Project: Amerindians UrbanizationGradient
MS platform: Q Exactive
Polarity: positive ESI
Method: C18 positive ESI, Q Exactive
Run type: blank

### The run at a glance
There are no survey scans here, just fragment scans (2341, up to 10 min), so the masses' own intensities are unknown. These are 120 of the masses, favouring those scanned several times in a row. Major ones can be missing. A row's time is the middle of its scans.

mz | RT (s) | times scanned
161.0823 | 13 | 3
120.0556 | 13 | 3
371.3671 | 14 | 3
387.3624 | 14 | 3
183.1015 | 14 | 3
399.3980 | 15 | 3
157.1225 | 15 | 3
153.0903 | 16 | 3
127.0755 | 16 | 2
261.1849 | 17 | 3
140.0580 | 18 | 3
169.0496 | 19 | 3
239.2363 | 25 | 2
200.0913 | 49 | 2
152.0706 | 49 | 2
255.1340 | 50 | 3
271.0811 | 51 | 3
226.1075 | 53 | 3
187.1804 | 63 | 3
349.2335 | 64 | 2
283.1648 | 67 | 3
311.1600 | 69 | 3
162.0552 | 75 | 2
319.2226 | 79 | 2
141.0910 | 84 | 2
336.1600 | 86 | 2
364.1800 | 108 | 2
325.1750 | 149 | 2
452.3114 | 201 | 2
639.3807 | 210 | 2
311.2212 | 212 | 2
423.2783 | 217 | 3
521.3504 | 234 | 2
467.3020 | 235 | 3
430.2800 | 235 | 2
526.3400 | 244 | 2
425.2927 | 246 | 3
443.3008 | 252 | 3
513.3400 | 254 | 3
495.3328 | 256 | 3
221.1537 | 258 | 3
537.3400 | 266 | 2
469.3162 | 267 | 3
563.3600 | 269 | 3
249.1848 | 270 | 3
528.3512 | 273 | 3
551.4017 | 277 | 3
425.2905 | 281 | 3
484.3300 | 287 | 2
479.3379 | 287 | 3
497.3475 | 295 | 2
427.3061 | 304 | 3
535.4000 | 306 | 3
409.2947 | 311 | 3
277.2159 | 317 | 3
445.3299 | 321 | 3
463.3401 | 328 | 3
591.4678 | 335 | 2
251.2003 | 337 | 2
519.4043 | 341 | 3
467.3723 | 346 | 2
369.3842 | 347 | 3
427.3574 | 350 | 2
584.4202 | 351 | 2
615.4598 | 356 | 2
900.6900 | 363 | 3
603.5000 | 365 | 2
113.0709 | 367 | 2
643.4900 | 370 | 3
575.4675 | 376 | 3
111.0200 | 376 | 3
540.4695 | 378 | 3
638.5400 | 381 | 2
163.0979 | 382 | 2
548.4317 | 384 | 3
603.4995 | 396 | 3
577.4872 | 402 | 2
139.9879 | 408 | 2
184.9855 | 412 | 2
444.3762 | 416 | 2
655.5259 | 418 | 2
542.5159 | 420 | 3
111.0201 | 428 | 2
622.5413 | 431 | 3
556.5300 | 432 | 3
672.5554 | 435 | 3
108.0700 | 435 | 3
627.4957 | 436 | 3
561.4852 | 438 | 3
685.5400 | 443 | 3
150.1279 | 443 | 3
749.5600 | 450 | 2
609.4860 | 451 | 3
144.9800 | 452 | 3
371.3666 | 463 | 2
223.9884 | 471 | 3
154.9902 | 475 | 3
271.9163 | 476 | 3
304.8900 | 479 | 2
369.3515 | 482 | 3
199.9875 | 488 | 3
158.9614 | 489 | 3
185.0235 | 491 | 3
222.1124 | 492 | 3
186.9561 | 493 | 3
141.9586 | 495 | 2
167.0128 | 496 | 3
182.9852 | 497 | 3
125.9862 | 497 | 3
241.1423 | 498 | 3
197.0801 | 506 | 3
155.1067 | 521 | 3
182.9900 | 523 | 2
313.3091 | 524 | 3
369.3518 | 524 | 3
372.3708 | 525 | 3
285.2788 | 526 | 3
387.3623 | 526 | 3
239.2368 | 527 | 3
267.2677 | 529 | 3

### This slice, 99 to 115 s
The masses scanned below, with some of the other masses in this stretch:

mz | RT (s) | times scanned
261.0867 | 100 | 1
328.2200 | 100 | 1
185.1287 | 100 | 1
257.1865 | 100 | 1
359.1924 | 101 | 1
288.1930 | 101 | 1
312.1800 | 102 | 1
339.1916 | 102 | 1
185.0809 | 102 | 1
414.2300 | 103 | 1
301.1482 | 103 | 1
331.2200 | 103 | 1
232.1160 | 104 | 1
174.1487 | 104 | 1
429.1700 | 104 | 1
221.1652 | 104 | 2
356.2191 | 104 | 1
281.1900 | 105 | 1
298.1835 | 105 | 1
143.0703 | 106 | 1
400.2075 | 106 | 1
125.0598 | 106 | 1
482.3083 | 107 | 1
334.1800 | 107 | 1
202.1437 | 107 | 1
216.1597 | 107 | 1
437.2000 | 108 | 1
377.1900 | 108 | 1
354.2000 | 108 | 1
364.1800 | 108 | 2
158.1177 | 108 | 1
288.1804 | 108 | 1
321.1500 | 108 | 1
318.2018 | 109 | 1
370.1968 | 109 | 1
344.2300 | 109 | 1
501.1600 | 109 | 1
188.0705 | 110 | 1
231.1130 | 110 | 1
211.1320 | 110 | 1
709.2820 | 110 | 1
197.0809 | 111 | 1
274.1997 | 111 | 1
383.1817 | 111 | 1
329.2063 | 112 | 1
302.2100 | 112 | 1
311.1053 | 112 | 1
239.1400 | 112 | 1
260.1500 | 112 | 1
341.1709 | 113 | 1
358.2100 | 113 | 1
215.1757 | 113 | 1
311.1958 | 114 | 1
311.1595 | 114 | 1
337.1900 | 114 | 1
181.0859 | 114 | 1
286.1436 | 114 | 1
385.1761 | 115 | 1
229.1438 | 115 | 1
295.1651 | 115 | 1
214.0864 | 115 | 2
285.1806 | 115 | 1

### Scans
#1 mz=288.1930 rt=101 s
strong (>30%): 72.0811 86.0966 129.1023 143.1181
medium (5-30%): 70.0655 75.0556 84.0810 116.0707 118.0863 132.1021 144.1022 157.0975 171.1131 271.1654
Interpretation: Ion C13H26N3O4+, likely [M+H]+ of C13H25N3O4; structure open.
Peak formulas, by exact mass: 70.0655: C4H8N+ | 72.0811: C4H10N+ | 75.0556: C2H7N2O+ | 84.0810: C5H10N+ | 86.0966: C5H12N+ | 116.0707: C5H10NO2+ | 118.0863: C5H12NO2+ | 129.1023: C6H13N2O+ | 132.1021: C6H14NO2+ | 143.1181: C7H15N2O+ | 144.1022: C7H14NO2+ | 157.0975: C7H13N2O2+ | 171.1131: C8H15N2O2+ | 271.1654: C13H23N2O4+ loss of NH3
Ranked candidates for C13H25N3O4 [M+H]+: Gly-Ile-Val, CCC(C)C(NC(=O)CN)C(=O)NC(C(=O)O)C(C)C (23%) | Gly-Leu-Val, CC(C)CC(NC(=O)CN)C(=O)NC(C(=O)O)C(C)C (7%) | something else (70%)

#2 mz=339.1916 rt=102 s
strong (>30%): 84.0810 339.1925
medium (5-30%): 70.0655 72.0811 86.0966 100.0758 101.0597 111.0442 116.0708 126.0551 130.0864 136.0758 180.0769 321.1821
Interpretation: Ion formula C17H27N2O5+; adduct and structure open. This ion alone may not settle the call.
Peak formulas, by exact mass: 70.0655: C4H8N+ | 72.0811: C4H10N+ | 84.0810: C5H10N+ | 86.0966: C5H12N+ | 100.0758: C5H10NO+ | 101.0597: C5H9O2+ | 111.0442: C6H7O2+ | 116.0708: C5H10NO2+ | 126.0551: C6H8NO2+ | 130.0864: C6H12NO2+ | 136.0758: C8H10NO+ | 321.1821: C17H25N2O4+ loss of H2O | 339.1925: precursor

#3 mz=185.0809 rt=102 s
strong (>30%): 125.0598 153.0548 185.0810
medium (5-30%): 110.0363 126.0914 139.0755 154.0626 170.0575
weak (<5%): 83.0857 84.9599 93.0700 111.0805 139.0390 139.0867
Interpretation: [M+H]+ of 3,4,5-Trimethoxyphenol (C9H12O4); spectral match. COc1cc(O)cc(OC)c1OC.
Peak formulas, by exact mass: 125.0598: C7H9O2+ loss of C2H4O2 | 139.0390: C7H7O3+ loss of C2H6O | 153.0548: C8H9O3+ loss of CH4O | 154.0626: C8H10O3+• | 185.0810: precursor

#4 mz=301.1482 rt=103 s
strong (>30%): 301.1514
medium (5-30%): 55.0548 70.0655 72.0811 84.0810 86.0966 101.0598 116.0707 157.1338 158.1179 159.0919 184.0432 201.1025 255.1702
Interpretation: Small ions: 159.0919 C10H11N2+, 116.0707 C5H10NO2+, 86.0966 C5H12N+, 84.0810 C5H10N+, 72.0811 C4H10N+, 70.0655 C4H8N+, 55.0548 C4H7+. Possible markers: 159.0919 (tryptophan immonium), 86.0966 (leucine or isoleucine immonium), 84.0810 (lysine or pipecolate immonium). Formula: undetermined. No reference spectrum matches.

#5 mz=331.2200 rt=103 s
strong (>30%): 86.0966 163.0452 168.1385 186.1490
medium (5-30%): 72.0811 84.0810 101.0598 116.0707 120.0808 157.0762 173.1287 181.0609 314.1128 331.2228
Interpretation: Ion C16H31N2O5+, likely [M+H]+ of C16H30N2O5; structure open.
Peak formulas, by exact mass: 72.0811: C4H10N+ | 84.0810: C5H10N+ | 86.0966: C5H12N+ | 101.0598: C5H9O2+ | 116.0707: C5H10NO2+ | 120.0808: C8H10N+ | 157.0762: C10H9N2+ | 168.1385: C10H18NO+ | 173.1287: C8H17N2O2+ | 181.0609: C8H9N2O3+ | 186.1490: C10H20NO2+ | 331.2228: precursor

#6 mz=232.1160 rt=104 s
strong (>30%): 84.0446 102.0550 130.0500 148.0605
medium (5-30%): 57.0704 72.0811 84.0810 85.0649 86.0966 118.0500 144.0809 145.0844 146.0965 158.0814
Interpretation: Ion C10H18NO5+, likely [M+H]+ of C10H17NO5; structure open. Class: Carboxylic acids and derivatives.
Peak formulas, by exact mass: 57.0704: C4H9+ | 72.0811: C4H10N+ | 84.0446: C4H6NO+ | 84.0810: C5H10N+ | 85.0649: C5H9O+ | 86.0966: C5H12N+ | 102.0550: C4H8NO2+ | 118.0500: C4H8NO3+ | 130.0500: C5H8NO3+ | 148.0605: C5H10NO4+ loss of C5H8O | 158.0814: C7H12NO3+ loss of C3H6O2
Ranked candidates for C10H17NO5 [M+H]+: CC(C)CC(=O)NC(CCC(=O)O)C(=O)O (32%) | Glu-C5:0, CCCCC(=O)NC(CCC(=O)O)C(=O)O (in silico) (3%) | something else (65%)

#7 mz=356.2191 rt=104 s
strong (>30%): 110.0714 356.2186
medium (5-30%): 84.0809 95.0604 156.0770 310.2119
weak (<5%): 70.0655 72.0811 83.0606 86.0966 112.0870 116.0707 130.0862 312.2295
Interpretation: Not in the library, but it fragments like C10:0 N-Acyl Histidine (CCCCCCCCCC(=O)NC(Cc1c[nH]cn1)C(=O)O) offset by +46.0055 = +CH2O2. 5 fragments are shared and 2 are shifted. Likely C17H29N3O5, observed as [M+H]+. The scaffold is a hypothesis.
Peak formulas, by exact mass: 83.0606: C4H7N2+ | 95.0604: C5H7N2+ | 110.0714: C5H8N3+ | 156.0770: C6H10N3O2+ | 310.2119: C16H28N3O3+ loss of CH2O2 | 356.2186: precursor

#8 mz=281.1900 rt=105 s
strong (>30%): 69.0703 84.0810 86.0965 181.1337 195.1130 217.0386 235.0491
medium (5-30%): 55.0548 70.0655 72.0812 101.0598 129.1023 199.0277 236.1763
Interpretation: Small ions: 86.0965 C5H12N+, 72.0812 C4H10N+, 70.0655 C4H8N+, 69.0703 C5H9+, 55.0548 C4H7+. Possible markers: 86.0965 (leucine or isoleucine immonium), 70.0655 (proline immonium). Formula: undetermined. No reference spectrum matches.

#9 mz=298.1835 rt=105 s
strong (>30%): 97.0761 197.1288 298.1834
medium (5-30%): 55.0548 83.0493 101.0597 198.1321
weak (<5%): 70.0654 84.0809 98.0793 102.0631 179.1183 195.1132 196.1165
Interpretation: Small ions: 97.0761 C5H9N2+, 84.0809 C5H10N+, 70.0654 C4H8N+, 55.0548 C4H7+. Formula: undetermined. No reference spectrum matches.

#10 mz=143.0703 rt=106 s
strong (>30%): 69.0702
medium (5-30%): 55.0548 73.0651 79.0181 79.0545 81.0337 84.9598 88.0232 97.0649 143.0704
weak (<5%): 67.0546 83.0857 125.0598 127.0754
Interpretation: Ion formula C7H11O3+; adduct and structure open.
Peak formulas, by exact mass: 55.0548: C4H7+ loss of C3H4O3 | 69.0702: C5H9+ loss of C2H2O3 | 73.0651: C4H9O+ loss of C3H2O2 | 79.0181: C5H3O+ | 79.0545: C6H7+ loss of CH2O2 + H2O | 81.0337: C5H5O+ loss of C2H6O2 | 97.0649: C6H9O+ loss of CH2O2 | 125.0598: C7H9O2+ loss of H2O | 143.0704: precursor

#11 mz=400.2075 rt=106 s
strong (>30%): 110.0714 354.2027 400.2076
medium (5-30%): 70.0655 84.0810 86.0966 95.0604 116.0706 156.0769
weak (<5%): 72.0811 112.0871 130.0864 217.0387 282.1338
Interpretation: Ion C18H30N3O7+, likely [M+H]+ of C18H29N3O7; structure open.
Peak formulas, by exact mass: 70.0655: C4H8N+ | 72.0811: C4H10N+ | 84.0810: C5H10N+ | 86.0966: C5H12N+ | 95.0604: C5H7N2+ | 110.0714: C5H8N3+ | 112.0871: C5H10N3+ | 116.0706: C5H10NO2+ | 130.0864: C6H12NO2+ | 156.0769: C6H10N3O2+ | 282.1338: C14H20NO5+ | 354.2027: C17H28N3O5+ loss of CH2O2 | 400.2076: precursor
Ranked candidates for C18H29N3O7 [M+H]+: O=C(CCCCCCCC(=O)OCC(O)CO)NC(Cc1cnc[nH]1)C(=O)O (in silico) (12%) | CCC(CO)(CO)COC(=O)CCCCC(=O)NC(Cc1cnc[nH]1)C(=O)O (in silico) (4%) | something else (84%)

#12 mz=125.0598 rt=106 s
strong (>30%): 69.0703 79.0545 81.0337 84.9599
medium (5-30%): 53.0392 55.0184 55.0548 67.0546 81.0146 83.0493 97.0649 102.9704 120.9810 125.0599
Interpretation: Ion formula C7H9O2+; adduct and structure open.
Peak formulas, by exact mass: 53.0392: C4H5+ loss of C3H4O2 | 55.0184: C3H3O+ loss of C4H6O | 55.0548: C4H7+ loss of C3H2O2 | 67.0546: C5H7+ loss of C2H2O2 | 69.0703: C5H9+ loss of C2O2 | 79.0545: C6H7+ loss of CH2O2 | 81.0337: C5H5O+ loss of C2H4O | 83.0493: C5H7O+ loss of C2H2O | 97.0649: C6H9O+ loss of CO | 125.0599: precursor

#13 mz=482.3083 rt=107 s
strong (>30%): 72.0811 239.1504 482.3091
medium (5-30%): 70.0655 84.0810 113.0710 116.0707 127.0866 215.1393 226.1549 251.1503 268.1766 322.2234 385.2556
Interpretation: Ion formula probably C22H40N7O5+.
Peak formulas, by exact mass: 70.0655: C4H8N+ | 72.0811: C4H10N+ | 84.0810: C5H10N+ | 113.0710: C5H9N2O+ | 116.0707: C5H10NO2+ | 127.0866: C6H11N2O+ | 215.1393: C10H19N2O3+ | 226.1549: C11H20N3O2+ | 239.1504: C11H19N4O2+ | 251.1503: C12H19N4O2+ | 268.1766: C12H22N5O2+ | 322.2234: C16H28N5O2+ | 385.2556: C17H33N6O4+ loss of C5H7NO | 482.3091: precursor

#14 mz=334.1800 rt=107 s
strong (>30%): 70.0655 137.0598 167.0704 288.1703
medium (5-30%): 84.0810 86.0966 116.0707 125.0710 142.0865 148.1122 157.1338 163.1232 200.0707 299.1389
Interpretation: Small ions: 163.1232 C10H15N2+, 148.1122 C10H14N+, 116.0707 C5H10NO2+, 86.0966 C5H12N+, 84.0810 C5H10N+, 70.0655 C4H8N+. Possible markers: 86.0966 (leucine or isoleucine immonium), 84.0810 (lysine or pipecolate immonium), 70.0655 (proline immonium). Formula: undetermined. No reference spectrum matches.

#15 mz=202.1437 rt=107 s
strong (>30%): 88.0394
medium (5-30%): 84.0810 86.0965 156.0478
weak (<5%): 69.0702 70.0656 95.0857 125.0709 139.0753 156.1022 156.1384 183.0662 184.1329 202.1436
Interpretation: Ion C10H20NO3+, likely [M+H]+ of C10H19NO3; structure open.
Peak formulas, by exact mass: 84.0810: C5H10N+ | 86.0965: C5H12N+ | 88.0394: C3H6NO2+ | 156.1384: C9H18NO+ loss of CH2O2 | 202.1436: precursor

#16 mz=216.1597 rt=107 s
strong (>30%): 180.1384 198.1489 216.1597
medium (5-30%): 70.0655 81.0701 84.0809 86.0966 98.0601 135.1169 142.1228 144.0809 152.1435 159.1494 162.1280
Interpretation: Ion C11H22NO3+, likely [M+H]+ of C11H21NO3; structure open.
Peak formulas, by exact mass: 70.0655: C4H8N+ | 81.0701: C6H9+ | 84.0809: C5H10N+ | 86.0966: C5H12N+ | 98.0601: C5H8NO+ | 142.1228: C8H16NO+ loss of C3H6O2 | 152.1435: C10H18N+ loss of CH2O2 + H2O | 162.1280: C11H16N+ loss of 3 H2O | 180.1384: C11H18NO+ loss of 2 H2O | 198.1489: C11H20NO2+ loss of H2O | 216.1597: precursor

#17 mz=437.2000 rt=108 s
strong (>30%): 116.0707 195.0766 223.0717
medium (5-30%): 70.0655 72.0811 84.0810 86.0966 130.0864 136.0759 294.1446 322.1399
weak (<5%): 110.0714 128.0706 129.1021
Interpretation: Ion formula probably C20H29N4O7+.
Peak formulas, by exact mass: 70.0655: C4H8N+ | 72.0811: C4H10N+ | 84.0810: C5H10N+ | 86.0966: C5H12N+ | 116.0707: C5H10NO2+ | 130.0864: C6H12NO2+ | 136.0759: C8H10NO+ | 195.0766: C9H11N2O3+ | 223.0717: C10H11N2O4+ | 294.1446: C14H20N3O4+ | 322.1399: C15H20N3O5+

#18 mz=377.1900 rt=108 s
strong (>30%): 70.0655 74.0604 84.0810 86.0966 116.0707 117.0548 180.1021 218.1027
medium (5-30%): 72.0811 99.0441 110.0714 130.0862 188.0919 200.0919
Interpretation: Small ions: 117.0548 C5H9O3+, 116.0707 C5H10NO2+, 86.0966 C5H12N+, 84.0810 C5H10N+, 74.0604 C3H8NO+, 72.0811 C4H10N+, 70.0655 C4H8N+. Possible markers: 86.0966 (leucine or isoleucine immonium), 84.0810 (lysine or pipecolate immonium), 70.0655 (proline immonium). Tentative formulas, best first: C16H29N2O8+, score 0.49. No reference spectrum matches.

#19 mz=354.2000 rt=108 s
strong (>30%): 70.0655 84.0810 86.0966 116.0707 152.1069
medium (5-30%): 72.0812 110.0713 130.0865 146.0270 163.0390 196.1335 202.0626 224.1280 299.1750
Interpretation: Tentative formulas, best first: C17H28N3O5+, score 0.62. If right, neutral C17H27N3O5, [M+H]+. Assuming C17H28N3O5+: fragment formulas: 224.1280 C12H18NO3+, 196.1335 C11H18NO2+, 163.0390 C9H7O3+, 152.1069 C9H14NO+, 130.0865 C6H12NO2+, 116.0707 C5H10NO2+, 110.0713 C5H8N3+, 86.0966 C5H12N+, 84.0810 C5H10N+, 72.0812 C4H10N+, 70.0655 C4H8N+. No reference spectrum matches.

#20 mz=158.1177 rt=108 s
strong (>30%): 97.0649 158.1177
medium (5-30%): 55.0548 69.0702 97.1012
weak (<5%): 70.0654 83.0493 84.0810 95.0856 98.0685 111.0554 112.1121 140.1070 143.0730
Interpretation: Ion formula C8H16NO2+; adduct and structure open.
Peak formulas, by exact mass: 55.0548: C4H7+ | 69.0702: C5H9+ loss of C3H7NO2 | 95.0856: C7H11+ loss of CH5NO2 | 97.0649: C6H9O+ loss of C2H7NO | 97.1012: C7H13+ loss of CH3NO2 | 140.1070: C8H14NO+ loss of H2O | 158.1177: precursor

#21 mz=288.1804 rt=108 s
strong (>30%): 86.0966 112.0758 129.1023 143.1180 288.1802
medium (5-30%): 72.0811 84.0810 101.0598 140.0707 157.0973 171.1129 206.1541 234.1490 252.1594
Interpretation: Ion C14H26NO5+, likely [M+H]+ of C14H25NO5; structure open. A better scan would help confirm this.
Peak formulas, by exact mass: 72.0811: C4H10N+ | 84.0810: C5H10N+ | 86.0966: C5H12N+ | 101.0598: C5H9O2+ | 112.0758: C6H10NO+ | 140.0707: C7H10NO2+ | 206.1541: C13H20NO+ | 234.1490: C14H20NO2+ loss of 3 H2O | 252.1594: C14H22NO3+ loss of 2 H2O | 288.1802: precursor

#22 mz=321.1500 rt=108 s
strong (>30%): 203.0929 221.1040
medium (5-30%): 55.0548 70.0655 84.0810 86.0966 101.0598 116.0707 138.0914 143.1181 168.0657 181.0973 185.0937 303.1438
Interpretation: Small ions: 116.0707 C5H10NO2+, 86.0966 C5H12N+, 84.0810 C5H10N+, 70.0655 C4H8N+, 55.0548 C4H7+. Possible markers: 84.0810 (lysine or pipecolate immonium). Formula: undetermined. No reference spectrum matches.

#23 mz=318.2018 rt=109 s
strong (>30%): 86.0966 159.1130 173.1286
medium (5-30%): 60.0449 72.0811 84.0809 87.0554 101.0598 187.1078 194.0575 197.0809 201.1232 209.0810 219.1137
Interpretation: Ion C14H28N3O5+, likely [M+H]+ of C14H27N3O5; structure open.
Peak formulas, by exact mass: 60.0449: C2H6NO+ | 72.0811: C4H10N+ | 84.0809: C5H10N+ | 86.0966: C5H12N+ | 87.0554: C3H7N2O+ | 101.0598: C5H9O2+ | 159.1130: C7H15N2O2+ | 173.1286: C8H17N2O2+ | 187.1078: C8H15N2O3+ | 201.1232: C9H17N2O3+ | 219.1137: C12H15N2O2+
Ranked candidates for C14H27N3O5 [M+H]+: Ser-Val-Ile, CCC(C)C(NC(=O)C(NC(=O)C(N)CO)C(C)C)C(=O)O (20%) | Ser-Val-Leu, CC(C)CC(NC(=O)C(NC(=O)C(N)CO)C(C)C)C(=O)O (15%) | Ser-Leu-Val, CC(C)CC(NC(=O)C(N)CO)C(=O)NC(C(=O)O)C(C)C (7%) | something else (58%)

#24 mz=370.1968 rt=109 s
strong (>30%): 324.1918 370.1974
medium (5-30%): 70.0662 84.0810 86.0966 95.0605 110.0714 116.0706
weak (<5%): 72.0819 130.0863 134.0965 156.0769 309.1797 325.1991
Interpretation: Ion C17H28N3O6+, likely [M+H]+ of C17H27N3O6; structure open. Class: Carboxylic acids and derivatives. A better scan would help confirm this.
Peak formulas, by exact mass: 70.0662: C4H8N+ | 72.0819: C4H10N+ | 84.0810: C5H10N+ | 86.0966: C5H12N+ | 95.0605: C5H7N2+ | 110.0714: C5H8N3+ | 116.0706: C5H10NO2+ | 130.0863: C6H12NO2+ | 134.0965: C9H12N+ | 156.0769: C6H10N3O2+ | 309.1797: C16H25N2O4+ loss of CH3NO2 | 324.1918: C16H26N3O4+ loss of CH2O2 | 370.1974: precursor
Ranked candidates for C17H27N3O6 [M+H]+: O=C(O)CCCCCCCCC(O)C(=O)NC(Cc1cnc[nH]1)C(=O)O (in silico) (7%) | O=C(O)CCCCCCCC(O)CC(=O)NC(Cc1cnc[nH]1)C(=O)O (in silico) (4%) | something else (89%)

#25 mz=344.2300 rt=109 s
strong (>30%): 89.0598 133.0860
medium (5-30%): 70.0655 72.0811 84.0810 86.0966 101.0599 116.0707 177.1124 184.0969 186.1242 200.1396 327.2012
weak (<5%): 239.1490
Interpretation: C14H30O8, seen as [M+NH4]+; assigned to heptaethylene glycol, OCCOCCOCCOCCOCCOCCOCCO.
Peak formulas, by exact mass: 89.0598: C4H9O2+ (piece *CCOCCO) | 101.0599: C5H9O2+ | 177.1124: C8H17O4+ (piece *CCOCCOCCOCCO) | 184.0969: C9H14NO3+ | 327.2012: C14H31O8+ loss of NH3
Ranked candidates for C14H30O8 [M+NH4]+: heptaethylene glycol, OCCOCCOCCOCCOCCOCCOCCO (92%) | something else (8%)

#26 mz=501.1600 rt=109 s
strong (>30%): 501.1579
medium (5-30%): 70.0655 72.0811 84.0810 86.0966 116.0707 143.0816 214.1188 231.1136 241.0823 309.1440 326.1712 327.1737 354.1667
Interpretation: Small ions: 143.0816 C6H11N2O2+, 116.0707 C5H10NO2+, 86.0966 C5H12N+, 84.0810 C5H10N+, 72.0811 C4H10N+, 70.0655 C4H8N+. Possible markers: 86.0966 (leucine or isoleucine immonium), 84.0810 (lysine or pipecolate immonium), 70.0655 (proline immonium). Formula: undetermined. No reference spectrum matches.

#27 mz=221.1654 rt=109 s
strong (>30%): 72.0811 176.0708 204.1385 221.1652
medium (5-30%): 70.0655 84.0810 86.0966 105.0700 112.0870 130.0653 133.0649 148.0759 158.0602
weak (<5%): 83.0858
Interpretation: Ion C13H21N2O+, likely [M+H]+ of C13H20N2O; structure open.
Peak formulas, by exact mass: 70.0655: C4H8N+ | 72.0811: C4H10N+ | 83.0858: C6H11+ | 84.0810: C5H10N+ | 86.0966: C5H12N+ | 105.0700: C8H9+ | 133.0649: C9H9O+ loss of C4H12N2 | 148.0759: C9H10NO+ loss of C4H11N | 204.1385: C13H18NO+ loss of NH3 | 221.1652: precursor
Ranked candidates for C13H20N2O [M+H]+: N-(4-aminobutyl)-3-phenylpropanamide, NCCCCNC(=O)CCc1ccccc1 (in silico) (12%) | something else (88%)

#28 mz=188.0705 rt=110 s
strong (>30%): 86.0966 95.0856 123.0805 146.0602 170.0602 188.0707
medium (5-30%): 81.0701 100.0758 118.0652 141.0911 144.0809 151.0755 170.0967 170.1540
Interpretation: Ion formula C11H10NO2+; adduct and structure open. Possibly formed in the source.

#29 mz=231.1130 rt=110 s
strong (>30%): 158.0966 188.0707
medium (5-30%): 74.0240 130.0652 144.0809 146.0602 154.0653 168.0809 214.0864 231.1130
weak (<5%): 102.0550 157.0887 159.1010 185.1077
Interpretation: Putatively Tetrahydroharman-3-carboxylic acid (C13H14N2O2, [M+H]+): CC1NC(C(=O)O)Cc2c1[nH]c1ccccc21.
Peak formulas, by exact mass: 74.0240: C2H4NO2+ | 102.0550: C4H8NO2+ | 130.0652: C9H8N+ indolylmethyl (quinolinium) | 144.0809: C10H10N+ loss of C3H5NO2 | 146.0602: C9H8NO+ loss of C4H7NO | 154.0653: C11H8N+ loss of C2H7NO2 | 158.0966: C11H12N+ loss of C2H3NO2 | 168.0809: C12H10N+ loss of CH5NO2 | 185.1077: C12H13N2+ loss of CH2O2 | 188.0707: C11H10NO2+ loss of C2H5N | 214.0864: C13H12NO2+ loss of NH3 | 231.1130: precursor

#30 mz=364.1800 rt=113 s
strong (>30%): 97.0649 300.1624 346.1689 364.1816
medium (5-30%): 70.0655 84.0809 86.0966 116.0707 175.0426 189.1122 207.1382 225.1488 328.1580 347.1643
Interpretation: Mass differences fit H2O to 346.1689, 2 H2O to 328.1580. Small ions: 116.0707 C5H10NO2+, 86.0966 C5H12N+, 84.0809 C5H10N+, 70.0655 C4H8N+. Possible markers: 84.0809 (lysine or pipecolate immonium), 70.0655 (proline immonium). Tentative formulas, best first: C16H30NO6S+, score 0.37. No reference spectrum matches.

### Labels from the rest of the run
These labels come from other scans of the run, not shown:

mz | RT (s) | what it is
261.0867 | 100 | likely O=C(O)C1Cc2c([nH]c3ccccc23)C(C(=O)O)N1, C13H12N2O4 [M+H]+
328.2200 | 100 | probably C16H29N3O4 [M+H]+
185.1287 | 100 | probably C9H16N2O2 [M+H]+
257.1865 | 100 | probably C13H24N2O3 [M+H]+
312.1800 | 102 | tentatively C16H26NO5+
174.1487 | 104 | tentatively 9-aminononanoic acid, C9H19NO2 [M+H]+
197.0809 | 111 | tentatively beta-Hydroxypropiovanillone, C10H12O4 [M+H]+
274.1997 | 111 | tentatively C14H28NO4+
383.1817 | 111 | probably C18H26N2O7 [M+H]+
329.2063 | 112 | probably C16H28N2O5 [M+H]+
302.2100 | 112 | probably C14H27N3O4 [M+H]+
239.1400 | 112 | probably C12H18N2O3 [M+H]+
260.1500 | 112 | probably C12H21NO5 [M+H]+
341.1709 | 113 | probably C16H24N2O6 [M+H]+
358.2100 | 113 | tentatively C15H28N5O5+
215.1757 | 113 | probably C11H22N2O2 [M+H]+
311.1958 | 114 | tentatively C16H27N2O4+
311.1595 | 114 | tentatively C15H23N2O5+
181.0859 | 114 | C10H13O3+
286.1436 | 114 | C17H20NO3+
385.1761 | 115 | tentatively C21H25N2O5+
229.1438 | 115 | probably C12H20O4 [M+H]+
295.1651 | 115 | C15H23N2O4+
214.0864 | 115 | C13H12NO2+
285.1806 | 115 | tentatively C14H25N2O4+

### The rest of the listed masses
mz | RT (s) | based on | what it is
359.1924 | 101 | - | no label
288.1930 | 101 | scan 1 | probably C13H25N3O4 [M+H]+
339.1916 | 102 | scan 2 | probably C17H27N2O5+
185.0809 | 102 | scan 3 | putatively 3,4,5-Trimethoxyphenol, C9H12O4 [M+H]+
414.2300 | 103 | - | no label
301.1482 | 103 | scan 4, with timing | probably [M+2Na-H]+ of the molecule that gives 257.1865 (C13H24N2O3)
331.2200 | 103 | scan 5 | probably C16H30N2O5 [M+H]+
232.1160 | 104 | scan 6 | probably C10H17NO5 [M+H]+
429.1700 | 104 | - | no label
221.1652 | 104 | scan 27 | probably C13H20N2O [M+H]+
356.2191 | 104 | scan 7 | probably C17H29N3O5 [M+H]+
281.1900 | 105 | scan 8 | no label
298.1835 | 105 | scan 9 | no label
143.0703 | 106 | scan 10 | C7H11O3+
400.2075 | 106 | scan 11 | probably C18H29N3O7 [M+H]+
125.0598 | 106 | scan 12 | C7H9O2+
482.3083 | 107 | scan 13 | tentatively C22H40N7O5+
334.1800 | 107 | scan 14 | no label
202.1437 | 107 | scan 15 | probably C10H19NO3 [M+H]+
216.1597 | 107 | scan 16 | probably C11H21NO3 [M+H]+
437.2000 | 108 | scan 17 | tentatively C20H29N4O7+
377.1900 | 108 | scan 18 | no label
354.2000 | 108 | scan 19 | no label
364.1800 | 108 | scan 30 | no label
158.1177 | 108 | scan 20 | C8H16NO2+
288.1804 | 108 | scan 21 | probably C14H25NO5 [M+H]+
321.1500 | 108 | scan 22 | no label
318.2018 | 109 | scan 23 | probably C14H27N3O5 [M+H]+
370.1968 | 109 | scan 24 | probably C17H27N3O6 [M+H]+
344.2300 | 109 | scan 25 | heptaethylene glycol, C14H30O8 [M+NH4]+, usually a lab contaminant
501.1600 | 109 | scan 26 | no label
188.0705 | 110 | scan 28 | probably C11H10NO2+
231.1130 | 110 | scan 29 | putatively Tetrahydroharman-3-carboxylic acid, C13H14N2O2 [M+H]+
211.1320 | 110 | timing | probably [M+H-H2O]+ of the molecule that gives 229.1438 (C12H20O4)
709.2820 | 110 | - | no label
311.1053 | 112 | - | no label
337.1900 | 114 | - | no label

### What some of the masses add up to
- At 100 s, 2 masses probably come from one molecule, C13H24N2O3: 257.1865 [M+H]+ and 301.1482 [M+2Na-H]+.
- At 115 s, 2 masses probably come from one molecule, C12H20O4: 229.1438 [M+H]+ and 211.1320 [M+H-H2O]+.